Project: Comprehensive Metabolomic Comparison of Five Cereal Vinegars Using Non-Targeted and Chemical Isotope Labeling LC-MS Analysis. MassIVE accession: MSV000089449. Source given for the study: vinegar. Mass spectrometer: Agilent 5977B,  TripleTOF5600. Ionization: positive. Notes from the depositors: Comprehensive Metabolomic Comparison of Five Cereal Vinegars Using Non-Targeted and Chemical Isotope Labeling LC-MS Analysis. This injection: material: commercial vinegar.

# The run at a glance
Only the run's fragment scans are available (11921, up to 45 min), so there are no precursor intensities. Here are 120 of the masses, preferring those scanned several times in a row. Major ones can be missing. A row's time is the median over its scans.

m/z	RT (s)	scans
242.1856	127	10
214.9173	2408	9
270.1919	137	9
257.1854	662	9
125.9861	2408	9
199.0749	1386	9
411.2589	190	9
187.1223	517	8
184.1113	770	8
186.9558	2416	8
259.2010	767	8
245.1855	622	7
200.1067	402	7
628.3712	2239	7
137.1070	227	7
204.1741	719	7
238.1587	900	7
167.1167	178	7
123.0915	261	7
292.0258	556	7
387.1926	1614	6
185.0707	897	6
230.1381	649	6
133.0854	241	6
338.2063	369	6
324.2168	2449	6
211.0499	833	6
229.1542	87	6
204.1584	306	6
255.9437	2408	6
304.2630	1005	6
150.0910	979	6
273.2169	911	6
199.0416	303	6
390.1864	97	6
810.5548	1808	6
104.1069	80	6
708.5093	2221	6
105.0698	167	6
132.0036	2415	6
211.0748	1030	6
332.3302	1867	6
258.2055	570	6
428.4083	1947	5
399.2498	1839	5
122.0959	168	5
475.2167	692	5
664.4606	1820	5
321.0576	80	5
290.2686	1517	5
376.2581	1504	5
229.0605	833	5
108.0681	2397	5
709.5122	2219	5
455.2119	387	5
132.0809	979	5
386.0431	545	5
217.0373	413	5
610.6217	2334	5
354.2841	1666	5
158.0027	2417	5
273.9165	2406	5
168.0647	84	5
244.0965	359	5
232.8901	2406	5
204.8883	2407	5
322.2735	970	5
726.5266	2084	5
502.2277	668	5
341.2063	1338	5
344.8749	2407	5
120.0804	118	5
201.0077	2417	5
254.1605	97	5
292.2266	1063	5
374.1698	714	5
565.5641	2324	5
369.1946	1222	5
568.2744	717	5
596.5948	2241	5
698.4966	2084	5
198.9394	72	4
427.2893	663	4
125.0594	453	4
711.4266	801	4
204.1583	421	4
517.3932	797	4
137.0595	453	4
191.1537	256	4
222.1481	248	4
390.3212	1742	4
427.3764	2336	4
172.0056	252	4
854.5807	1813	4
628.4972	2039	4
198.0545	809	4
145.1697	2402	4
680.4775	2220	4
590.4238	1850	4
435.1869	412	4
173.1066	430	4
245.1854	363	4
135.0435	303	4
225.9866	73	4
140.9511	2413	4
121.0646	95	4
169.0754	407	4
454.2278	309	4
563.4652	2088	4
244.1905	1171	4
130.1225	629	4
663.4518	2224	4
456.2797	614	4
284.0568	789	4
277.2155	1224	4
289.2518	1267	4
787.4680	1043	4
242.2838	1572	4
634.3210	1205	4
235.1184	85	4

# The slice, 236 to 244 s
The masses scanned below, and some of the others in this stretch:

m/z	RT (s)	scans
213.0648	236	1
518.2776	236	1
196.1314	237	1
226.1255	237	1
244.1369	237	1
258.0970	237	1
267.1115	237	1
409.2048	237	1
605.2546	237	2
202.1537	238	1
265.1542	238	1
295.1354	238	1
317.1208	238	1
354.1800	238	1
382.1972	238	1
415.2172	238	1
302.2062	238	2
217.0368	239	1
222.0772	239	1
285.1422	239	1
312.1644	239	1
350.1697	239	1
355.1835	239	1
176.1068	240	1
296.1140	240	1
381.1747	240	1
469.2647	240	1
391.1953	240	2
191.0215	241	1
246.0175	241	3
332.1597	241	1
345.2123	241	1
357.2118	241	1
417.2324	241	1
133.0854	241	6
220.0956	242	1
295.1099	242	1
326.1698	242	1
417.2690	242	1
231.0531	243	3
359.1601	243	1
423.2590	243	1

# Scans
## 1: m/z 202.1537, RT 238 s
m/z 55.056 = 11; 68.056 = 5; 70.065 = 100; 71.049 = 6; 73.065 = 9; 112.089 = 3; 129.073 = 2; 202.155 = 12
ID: Small ions: 70.065 C4H8N+. Commonly read as 70.065 (proline immonium), though other structures fit. Candidate ion formulas, none certain: C9H20N3O2+, score 0.43.

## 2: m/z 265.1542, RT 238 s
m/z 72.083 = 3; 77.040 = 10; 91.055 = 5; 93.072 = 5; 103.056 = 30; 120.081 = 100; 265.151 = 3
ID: [M+H]+ of C14H20N2O3; probably Phenylalanylvaline, CC(C)C(NC(=O)C(N)Cc1ccccc1)C(=O)O or a near isomer. Confidence 0.83. Likely class: Carboxylic acids and derivatives.
Peak assignments:
  120.081 C8H10N+
  91.055 C7H7+
Structure candidates for C14H20N2O3 [M+H]+, most likely first:
  Phenylalanylvaline, CC(C)C(NC(=O)C(N)Cc1ccccc1)C(=O)O (0.39)
  something else (0.61)

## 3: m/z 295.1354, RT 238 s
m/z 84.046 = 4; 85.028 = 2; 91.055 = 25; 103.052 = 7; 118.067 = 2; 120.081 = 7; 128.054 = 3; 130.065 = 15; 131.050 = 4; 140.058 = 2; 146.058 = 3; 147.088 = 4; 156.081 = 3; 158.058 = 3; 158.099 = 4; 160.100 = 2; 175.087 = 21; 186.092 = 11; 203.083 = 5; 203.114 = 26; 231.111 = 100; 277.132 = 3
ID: Small ions: 91.055 C7H7+. Commonly read as 91.055 (benzyl or tropylium), though other structures fit.

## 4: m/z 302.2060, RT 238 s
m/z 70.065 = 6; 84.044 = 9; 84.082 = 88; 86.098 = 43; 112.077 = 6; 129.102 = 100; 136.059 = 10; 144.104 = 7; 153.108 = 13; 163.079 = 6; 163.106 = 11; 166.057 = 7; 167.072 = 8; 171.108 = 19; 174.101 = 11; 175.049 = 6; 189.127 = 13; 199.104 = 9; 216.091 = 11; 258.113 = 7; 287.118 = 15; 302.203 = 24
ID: Small ions: 70.065 C4H8N+.

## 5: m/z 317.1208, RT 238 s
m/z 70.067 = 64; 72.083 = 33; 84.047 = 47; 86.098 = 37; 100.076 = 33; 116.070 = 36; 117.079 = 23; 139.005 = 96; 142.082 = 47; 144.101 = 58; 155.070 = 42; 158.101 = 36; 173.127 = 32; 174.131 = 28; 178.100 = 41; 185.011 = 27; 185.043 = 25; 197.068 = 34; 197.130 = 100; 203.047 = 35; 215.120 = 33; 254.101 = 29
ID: Tentative composition C12H22NaO8+. Another ion of the same compound would help confirm this.

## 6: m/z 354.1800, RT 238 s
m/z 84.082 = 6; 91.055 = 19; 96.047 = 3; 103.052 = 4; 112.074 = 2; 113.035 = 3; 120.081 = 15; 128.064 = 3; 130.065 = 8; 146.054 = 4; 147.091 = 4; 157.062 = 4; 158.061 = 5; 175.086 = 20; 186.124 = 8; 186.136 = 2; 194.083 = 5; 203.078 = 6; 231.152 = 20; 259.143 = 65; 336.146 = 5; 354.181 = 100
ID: Likely formula C20H23N3O3 ([M+H]+, ion C20H24N3O3+). Confidence 0.89.
Peak assignments:
  354.181 precursor
  259.143 C15H19N2O2+ (C5H5NO lost)
  186.124 C8H16N3O2+
  175.086 C10H11N2O+
  158.061 C10H8NO+
  157.062 C6H9N2O3+
  147.091 C9H11N2+
  130.065 C9H8N+
  120.081 C8H10N+
  113.035 C4H5N2O2+
  91.055 C7H7+
  84.082 C5H10N+

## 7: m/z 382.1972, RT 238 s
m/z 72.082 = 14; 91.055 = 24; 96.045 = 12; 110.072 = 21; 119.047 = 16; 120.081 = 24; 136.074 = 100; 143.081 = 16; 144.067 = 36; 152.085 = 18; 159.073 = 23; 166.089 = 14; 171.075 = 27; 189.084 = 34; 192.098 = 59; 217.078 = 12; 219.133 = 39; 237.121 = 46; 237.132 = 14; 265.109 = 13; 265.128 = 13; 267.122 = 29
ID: Small ions: 120.081 C8H10N+, 96.045 C5H6NO+, 91.055 C7H7+, 72.082 C4H10N+. Commonly read as 120.081 (phenylalanine immonium), 91.055 (benzyl or tropylium), though other structures fit.

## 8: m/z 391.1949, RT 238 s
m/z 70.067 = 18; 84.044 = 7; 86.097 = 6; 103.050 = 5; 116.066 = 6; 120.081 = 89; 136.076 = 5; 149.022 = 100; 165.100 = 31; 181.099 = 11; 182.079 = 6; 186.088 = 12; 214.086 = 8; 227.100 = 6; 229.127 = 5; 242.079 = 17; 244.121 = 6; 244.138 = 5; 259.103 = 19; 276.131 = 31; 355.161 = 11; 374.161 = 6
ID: Small ions: 136.076 C8H10NO+, 120.081 C8H10N+, 86.097 C5H12N+, 84.044 C4H6NO+. Commonly read as 120.081 (phenylalanine immonium), though other structures fit.

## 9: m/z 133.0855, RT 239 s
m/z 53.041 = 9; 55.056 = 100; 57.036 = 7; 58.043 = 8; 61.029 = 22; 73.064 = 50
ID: Likely formula C6H12O3 ([M+H]+, ion C6H13O3+). Much of the strong signal is not assigned to this ion.

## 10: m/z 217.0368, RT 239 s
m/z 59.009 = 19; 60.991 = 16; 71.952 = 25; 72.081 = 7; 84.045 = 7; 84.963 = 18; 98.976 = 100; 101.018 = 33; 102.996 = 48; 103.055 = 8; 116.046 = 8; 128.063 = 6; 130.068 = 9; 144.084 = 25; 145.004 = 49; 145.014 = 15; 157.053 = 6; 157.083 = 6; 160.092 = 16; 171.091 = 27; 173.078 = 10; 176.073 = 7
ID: Small ions: 84.045 C4H6NO+.

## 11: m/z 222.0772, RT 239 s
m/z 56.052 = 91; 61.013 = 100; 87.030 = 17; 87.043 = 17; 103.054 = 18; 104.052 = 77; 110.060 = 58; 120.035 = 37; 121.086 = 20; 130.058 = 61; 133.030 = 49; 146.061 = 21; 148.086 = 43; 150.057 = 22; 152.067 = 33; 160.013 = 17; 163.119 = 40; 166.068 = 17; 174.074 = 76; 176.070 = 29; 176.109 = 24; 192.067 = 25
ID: The ion is C8H16NO4S+. This scan alone may not settle the call. Much of the strong signal is not assigned to this ion.

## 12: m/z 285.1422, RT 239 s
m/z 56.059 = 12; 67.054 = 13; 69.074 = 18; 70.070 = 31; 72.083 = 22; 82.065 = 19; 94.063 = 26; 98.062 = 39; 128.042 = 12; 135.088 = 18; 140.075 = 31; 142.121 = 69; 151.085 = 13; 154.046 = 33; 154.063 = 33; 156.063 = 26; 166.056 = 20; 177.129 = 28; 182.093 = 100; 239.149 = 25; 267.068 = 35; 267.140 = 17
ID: Tentative composition C13H21N2O5+. This scan alone may not settle the call.

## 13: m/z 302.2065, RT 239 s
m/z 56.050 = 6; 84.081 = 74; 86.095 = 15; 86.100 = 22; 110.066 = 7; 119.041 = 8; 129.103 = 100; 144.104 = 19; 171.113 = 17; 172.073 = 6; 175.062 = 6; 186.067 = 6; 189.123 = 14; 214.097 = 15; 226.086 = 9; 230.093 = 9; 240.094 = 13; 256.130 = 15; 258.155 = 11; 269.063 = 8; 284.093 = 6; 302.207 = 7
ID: Tentative composition C14H28N3O4+. Confidence 0.59.
Peak assignments:
  302.207 precursor
  189.123 C8H17N2O3+
  171.113 C8H15N2O2+
  129.103 C6H13N2O+
  84.081 C5H10N+
  56.050 C3H6N+
Structure candidates for C14H27N3O4 [M+H]+, most likely first:
  CC(=O)NC(CC(C)C)C(=O)NC(CCCCN)C(=O)O (0.18)
  COC(=O)C(=O)C(CC(C)C)NC(=O)C(N)CCCCN (0.03)
  something else (0.79)

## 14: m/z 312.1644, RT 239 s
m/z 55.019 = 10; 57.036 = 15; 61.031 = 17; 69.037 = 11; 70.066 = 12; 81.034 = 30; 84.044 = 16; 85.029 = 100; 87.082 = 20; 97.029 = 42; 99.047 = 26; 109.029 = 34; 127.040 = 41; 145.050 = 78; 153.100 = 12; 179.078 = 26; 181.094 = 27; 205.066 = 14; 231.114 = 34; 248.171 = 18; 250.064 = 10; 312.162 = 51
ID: Small ions: 85.029 C4H5O2+, 84.044 C4H6NO+, 81.034 C5H5O+, 70.066 C4H8N+. Commonly read as 84.044 (glutamate or glutamine fragment), though other structures fit.

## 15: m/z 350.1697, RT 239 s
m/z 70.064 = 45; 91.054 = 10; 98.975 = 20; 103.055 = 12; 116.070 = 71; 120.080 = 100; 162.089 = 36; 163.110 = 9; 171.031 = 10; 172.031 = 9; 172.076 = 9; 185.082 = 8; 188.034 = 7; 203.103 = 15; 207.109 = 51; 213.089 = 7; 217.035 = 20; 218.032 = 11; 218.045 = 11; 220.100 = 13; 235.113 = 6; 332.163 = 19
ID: Likely formula C17H23N3O5 ([M+H]+, ion C17H24N3O5+). Confidence 0.89.
Peak assignments:
  332.163 C17H22N3O4+ (H2O lost)
  220.100 C15H12N2+•
  218.045 C11H8NO4+
  218.032 C10H6N2O4+•
  203.103 C8H15N2O4+
  188.034 C10H6NO3+
  172.076 C11H10NO+
  116.070 C5H10NO2+
  103.055 C8H7+
  91.054 C7H7+
Structure candidates for C17H23N3O5 [M+H]+, most likely first:
  Phe-Ser-Pro, NC(Cc1ccccc1)C(=O)NC(CO)C(=O)N1CCCC1C(=O)O (0.14)
  something else (0.86)

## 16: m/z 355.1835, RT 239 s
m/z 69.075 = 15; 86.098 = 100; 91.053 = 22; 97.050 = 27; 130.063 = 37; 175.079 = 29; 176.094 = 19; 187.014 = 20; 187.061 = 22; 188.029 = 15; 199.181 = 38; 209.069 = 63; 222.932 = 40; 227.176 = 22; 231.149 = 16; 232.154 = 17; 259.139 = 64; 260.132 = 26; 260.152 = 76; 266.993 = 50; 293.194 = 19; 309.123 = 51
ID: Small ions: 97.050 C3H5N4+.

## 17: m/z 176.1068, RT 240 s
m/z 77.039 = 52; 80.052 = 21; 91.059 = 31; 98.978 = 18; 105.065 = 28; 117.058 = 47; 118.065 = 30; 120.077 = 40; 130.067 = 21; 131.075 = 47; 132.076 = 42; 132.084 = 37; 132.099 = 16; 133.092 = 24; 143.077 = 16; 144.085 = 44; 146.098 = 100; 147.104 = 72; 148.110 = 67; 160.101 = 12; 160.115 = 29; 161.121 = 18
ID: The ion is C11H14NO+. This scan alone may not settle the call.

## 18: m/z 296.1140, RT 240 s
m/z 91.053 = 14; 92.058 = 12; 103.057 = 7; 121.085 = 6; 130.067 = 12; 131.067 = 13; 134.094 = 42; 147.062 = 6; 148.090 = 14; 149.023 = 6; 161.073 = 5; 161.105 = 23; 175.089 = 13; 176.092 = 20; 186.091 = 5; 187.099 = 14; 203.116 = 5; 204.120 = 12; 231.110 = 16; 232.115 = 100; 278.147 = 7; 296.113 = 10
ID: Tentative composition C14H19N2O3S+. The selected precursor is its M+1 isotope peak.

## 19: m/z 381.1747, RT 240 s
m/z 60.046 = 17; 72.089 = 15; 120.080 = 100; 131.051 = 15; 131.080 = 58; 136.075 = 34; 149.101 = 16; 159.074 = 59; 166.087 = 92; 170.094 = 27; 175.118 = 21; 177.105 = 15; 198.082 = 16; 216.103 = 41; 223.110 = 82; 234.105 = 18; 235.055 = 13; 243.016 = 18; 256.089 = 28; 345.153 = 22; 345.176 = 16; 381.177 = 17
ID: Tentative composition C17H25N4O6+. Confidence 0.64.
Peak assignments:
  381.177 precursor
  223.110 C14H13N3+•
  216.103 C13H14NO2+
  175.118 C6H15N4O2+
  166.087 C9H12NO2+
  120.080 C8H10N+
Structure candidates for C17H24N4O6 [M+H]+, most likely first:
  CC(NC(=O)C(N)CO)C(=O)NCC(=O)NC(Cc1ccccc1)C(=O)O (0.19)
  CC(O)C(N)C(=O)NCC(=O)NCC(=O)NC(Cc1ccccc1)C(=O)O (in silico) (0.04)
  something else (0.77)

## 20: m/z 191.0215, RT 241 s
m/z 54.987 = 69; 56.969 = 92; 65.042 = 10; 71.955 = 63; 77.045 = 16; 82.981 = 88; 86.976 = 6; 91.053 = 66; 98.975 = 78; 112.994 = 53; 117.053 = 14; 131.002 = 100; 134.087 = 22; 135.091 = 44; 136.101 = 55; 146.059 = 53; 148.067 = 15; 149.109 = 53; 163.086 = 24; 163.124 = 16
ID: Mass differences fit C2H4O2 to 131.002.

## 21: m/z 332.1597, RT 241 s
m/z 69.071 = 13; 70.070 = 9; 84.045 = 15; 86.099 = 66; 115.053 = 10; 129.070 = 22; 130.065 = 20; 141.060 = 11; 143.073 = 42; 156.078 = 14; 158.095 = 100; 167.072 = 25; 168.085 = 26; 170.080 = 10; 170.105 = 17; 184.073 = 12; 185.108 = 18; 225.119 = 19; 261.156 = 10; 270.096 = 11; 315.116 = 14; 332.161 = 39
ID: The ion is C17H22N3O4+. Another ion of the same compound would help confirm this. Confidence 0.92.
Peak assignments:
  332.161 precursor
  185.108 C12H13N2+
  170.080 C8H12NO3+
  167.072 C12H9N+•
  158.095 C11H12N+
  143.073 C10H9N+•
  130.065 C9H8N+
  129.070 C10H9+
  84.045 C4H6NO+

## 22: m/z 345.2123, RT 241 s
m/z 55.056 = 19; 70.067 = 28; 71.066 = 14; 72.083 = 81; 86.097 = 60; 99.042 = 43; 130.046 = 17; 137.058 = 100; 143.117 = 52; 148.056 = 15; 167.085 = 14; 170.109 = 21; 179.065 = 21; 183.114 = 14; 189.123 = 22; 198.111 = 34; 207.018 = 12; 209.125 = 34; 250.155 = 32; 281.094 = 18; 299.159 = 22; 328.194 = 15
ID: Small ions: 86.097 C5H12N+. Commonly read as 86.097 (leucine or isoleucine immonium), though other structures fit.

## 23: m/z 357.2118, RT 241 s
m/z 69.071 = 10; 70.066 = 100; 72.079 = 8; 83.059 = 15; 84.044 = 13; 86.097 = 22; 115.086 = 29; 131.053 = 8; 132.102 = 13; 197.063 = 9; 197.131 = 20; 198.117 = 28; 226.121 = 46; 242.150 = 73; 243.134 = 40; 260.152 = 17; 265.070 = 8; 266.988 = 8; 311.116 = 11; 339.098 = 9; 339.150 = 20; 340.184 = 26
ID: Candidate ion formulas, none certain: C16H29N4O5+, score 0.72. If right, neutral C16H28N4O5, [M+H]+. Assuming C16H29N4O5+: fragment formulas: 243.134 C11H19N2O4+, 242.150 C11H20N3O3+, 132.102 C6H14NO2+, 115.086 C5H11N2O+, 86.097 C5H12N+, 84.044 C4H6NO+, 70.066 C4H8N+, 69.071 C5H9+.

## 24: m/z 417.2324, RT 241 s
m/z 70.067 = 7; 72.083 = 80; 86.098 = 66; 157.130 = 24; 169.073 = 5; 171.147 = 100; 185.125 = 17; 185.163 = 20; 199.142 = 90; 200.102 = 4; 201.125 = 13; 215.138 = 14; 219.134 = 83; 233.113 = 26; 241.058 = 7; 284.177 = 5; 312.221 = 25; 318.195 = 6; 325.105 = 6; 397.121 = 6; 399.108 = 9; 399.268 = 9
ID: Tentative composition C18H33N4O7+. The call may need more than this one scan.

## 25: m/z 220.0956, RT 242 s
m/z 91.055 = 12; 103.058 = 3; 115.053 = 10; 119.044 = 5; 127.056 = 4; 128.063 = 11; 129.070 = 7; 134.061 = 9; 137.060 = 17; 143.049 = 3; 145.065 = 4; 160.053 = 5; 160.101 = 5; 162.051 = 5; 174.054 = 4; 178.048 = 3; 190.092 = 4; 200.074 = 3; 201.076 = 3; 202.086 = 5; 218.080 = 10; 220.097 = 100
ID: Tentative composition C12H14NO3+.

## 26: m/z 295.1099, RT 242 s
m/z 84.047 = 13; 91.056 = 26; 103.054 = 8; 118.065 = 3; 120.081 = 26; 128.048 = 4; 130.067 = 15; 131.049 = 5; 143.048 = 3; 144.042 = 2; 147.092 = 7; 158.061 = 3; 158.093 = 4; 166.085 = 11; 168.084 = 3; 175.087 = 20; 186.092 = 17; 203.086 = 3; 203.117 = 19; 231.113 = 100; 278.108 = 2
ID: Likely formula C14H18N2O3S ([M+H]+, ion C14H19N2O3S+). Confidence 0.91.
Peak assignments:
  231.113 C13H15N2O2+ (CH4OS lost)
  203.117 C12H15N2O+ (C2H4O2S lost)
  186.092 C12H12NO+
  175.087 C10H11N2O+
  166.085 C9H12NO2+
  147.092 C9H11N2+
  131.049 C9H7O+
  120.081 C8H10N+
  103.054 C8H7+

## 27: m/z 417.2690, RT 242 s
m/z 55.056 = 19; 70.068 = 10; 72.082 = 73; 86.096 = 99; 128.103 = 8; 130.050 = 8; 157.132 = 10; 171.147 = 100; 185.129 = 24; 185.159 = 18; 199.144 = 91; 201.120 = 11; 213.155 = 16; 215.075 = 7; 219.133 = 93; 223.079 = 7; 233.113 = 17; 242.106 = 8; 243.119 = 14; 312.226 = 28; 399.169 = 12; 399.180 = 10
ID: Small ions: 130.050 C5H8NO3+, 86.096 C5H12N+. Commonly read as 86.096 (leucine or isoleucine immonium), though other structures fit.

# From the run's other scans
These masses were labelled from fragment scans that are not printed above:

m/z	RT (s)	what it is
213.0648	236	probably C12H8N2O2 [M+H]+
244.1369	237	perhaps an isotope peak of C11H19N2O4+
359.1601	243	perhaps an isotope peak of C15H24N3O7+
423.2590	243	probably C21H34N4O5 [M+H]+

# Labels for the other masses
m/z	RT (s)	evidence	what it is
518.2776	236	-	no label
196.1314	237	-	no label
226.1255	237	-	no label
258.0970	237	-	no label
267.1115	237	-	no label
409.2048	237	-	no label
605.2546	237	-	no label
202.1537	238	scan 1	no label
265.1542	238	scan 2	likely Phenylalanylvaline or an isomer, C14H20N2O3 [M+H]+
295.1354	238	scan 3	no label
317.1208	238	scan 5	tentatively C12H22NaO8+
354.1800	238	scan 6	probably C20H23N3O3 [M+H]+
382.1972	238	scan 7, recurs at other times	no label (perhaps background, or a peak's tail)
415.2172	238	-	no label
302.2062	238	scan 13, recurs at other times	tentatively C14H28N3O4+ (perhaps background, or a peak's tail)
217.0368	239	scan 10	no label
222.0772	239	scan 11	probably C8H16NO4S+ (the spectrum may be mixed)
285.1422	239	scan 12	tentatively C13H21N2O5+
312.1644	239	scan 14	no label
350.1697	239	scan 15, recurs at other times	probably C17H23N3O5 [M+H]+ (perhaps background, or a peak's tail)
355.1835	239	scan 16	no label
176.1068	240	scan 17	probably C11H14NO+
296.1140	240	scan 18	perhaps an isotope peak of C14H19N2O3S+
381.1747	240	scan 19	tentatively C17H25N4O6+
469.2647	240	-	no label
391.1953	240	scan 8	no label
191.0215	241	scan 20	no label
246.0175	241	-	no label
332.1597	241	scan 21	probably C17H22N3O4+
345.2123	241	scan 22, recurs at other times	no label (perhaps background, or a peak's tail)
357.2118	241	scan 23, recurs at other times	no label (perhaps background, or a peak's tail)
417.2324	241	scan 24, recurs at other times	tentatively C18H33N4O7+ (perhaps background, or a peak's tail)
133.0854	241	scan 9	probably C6H12O3 [M+H]+ (the spectrum may be mixed)
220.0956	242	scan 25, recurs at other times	tentatively C12H14NO3+ (perhaps background, or a peak's tail)
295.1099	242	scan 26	probably C14H18N2O3S [M+H]+
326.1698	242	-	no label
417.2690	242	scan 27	no label
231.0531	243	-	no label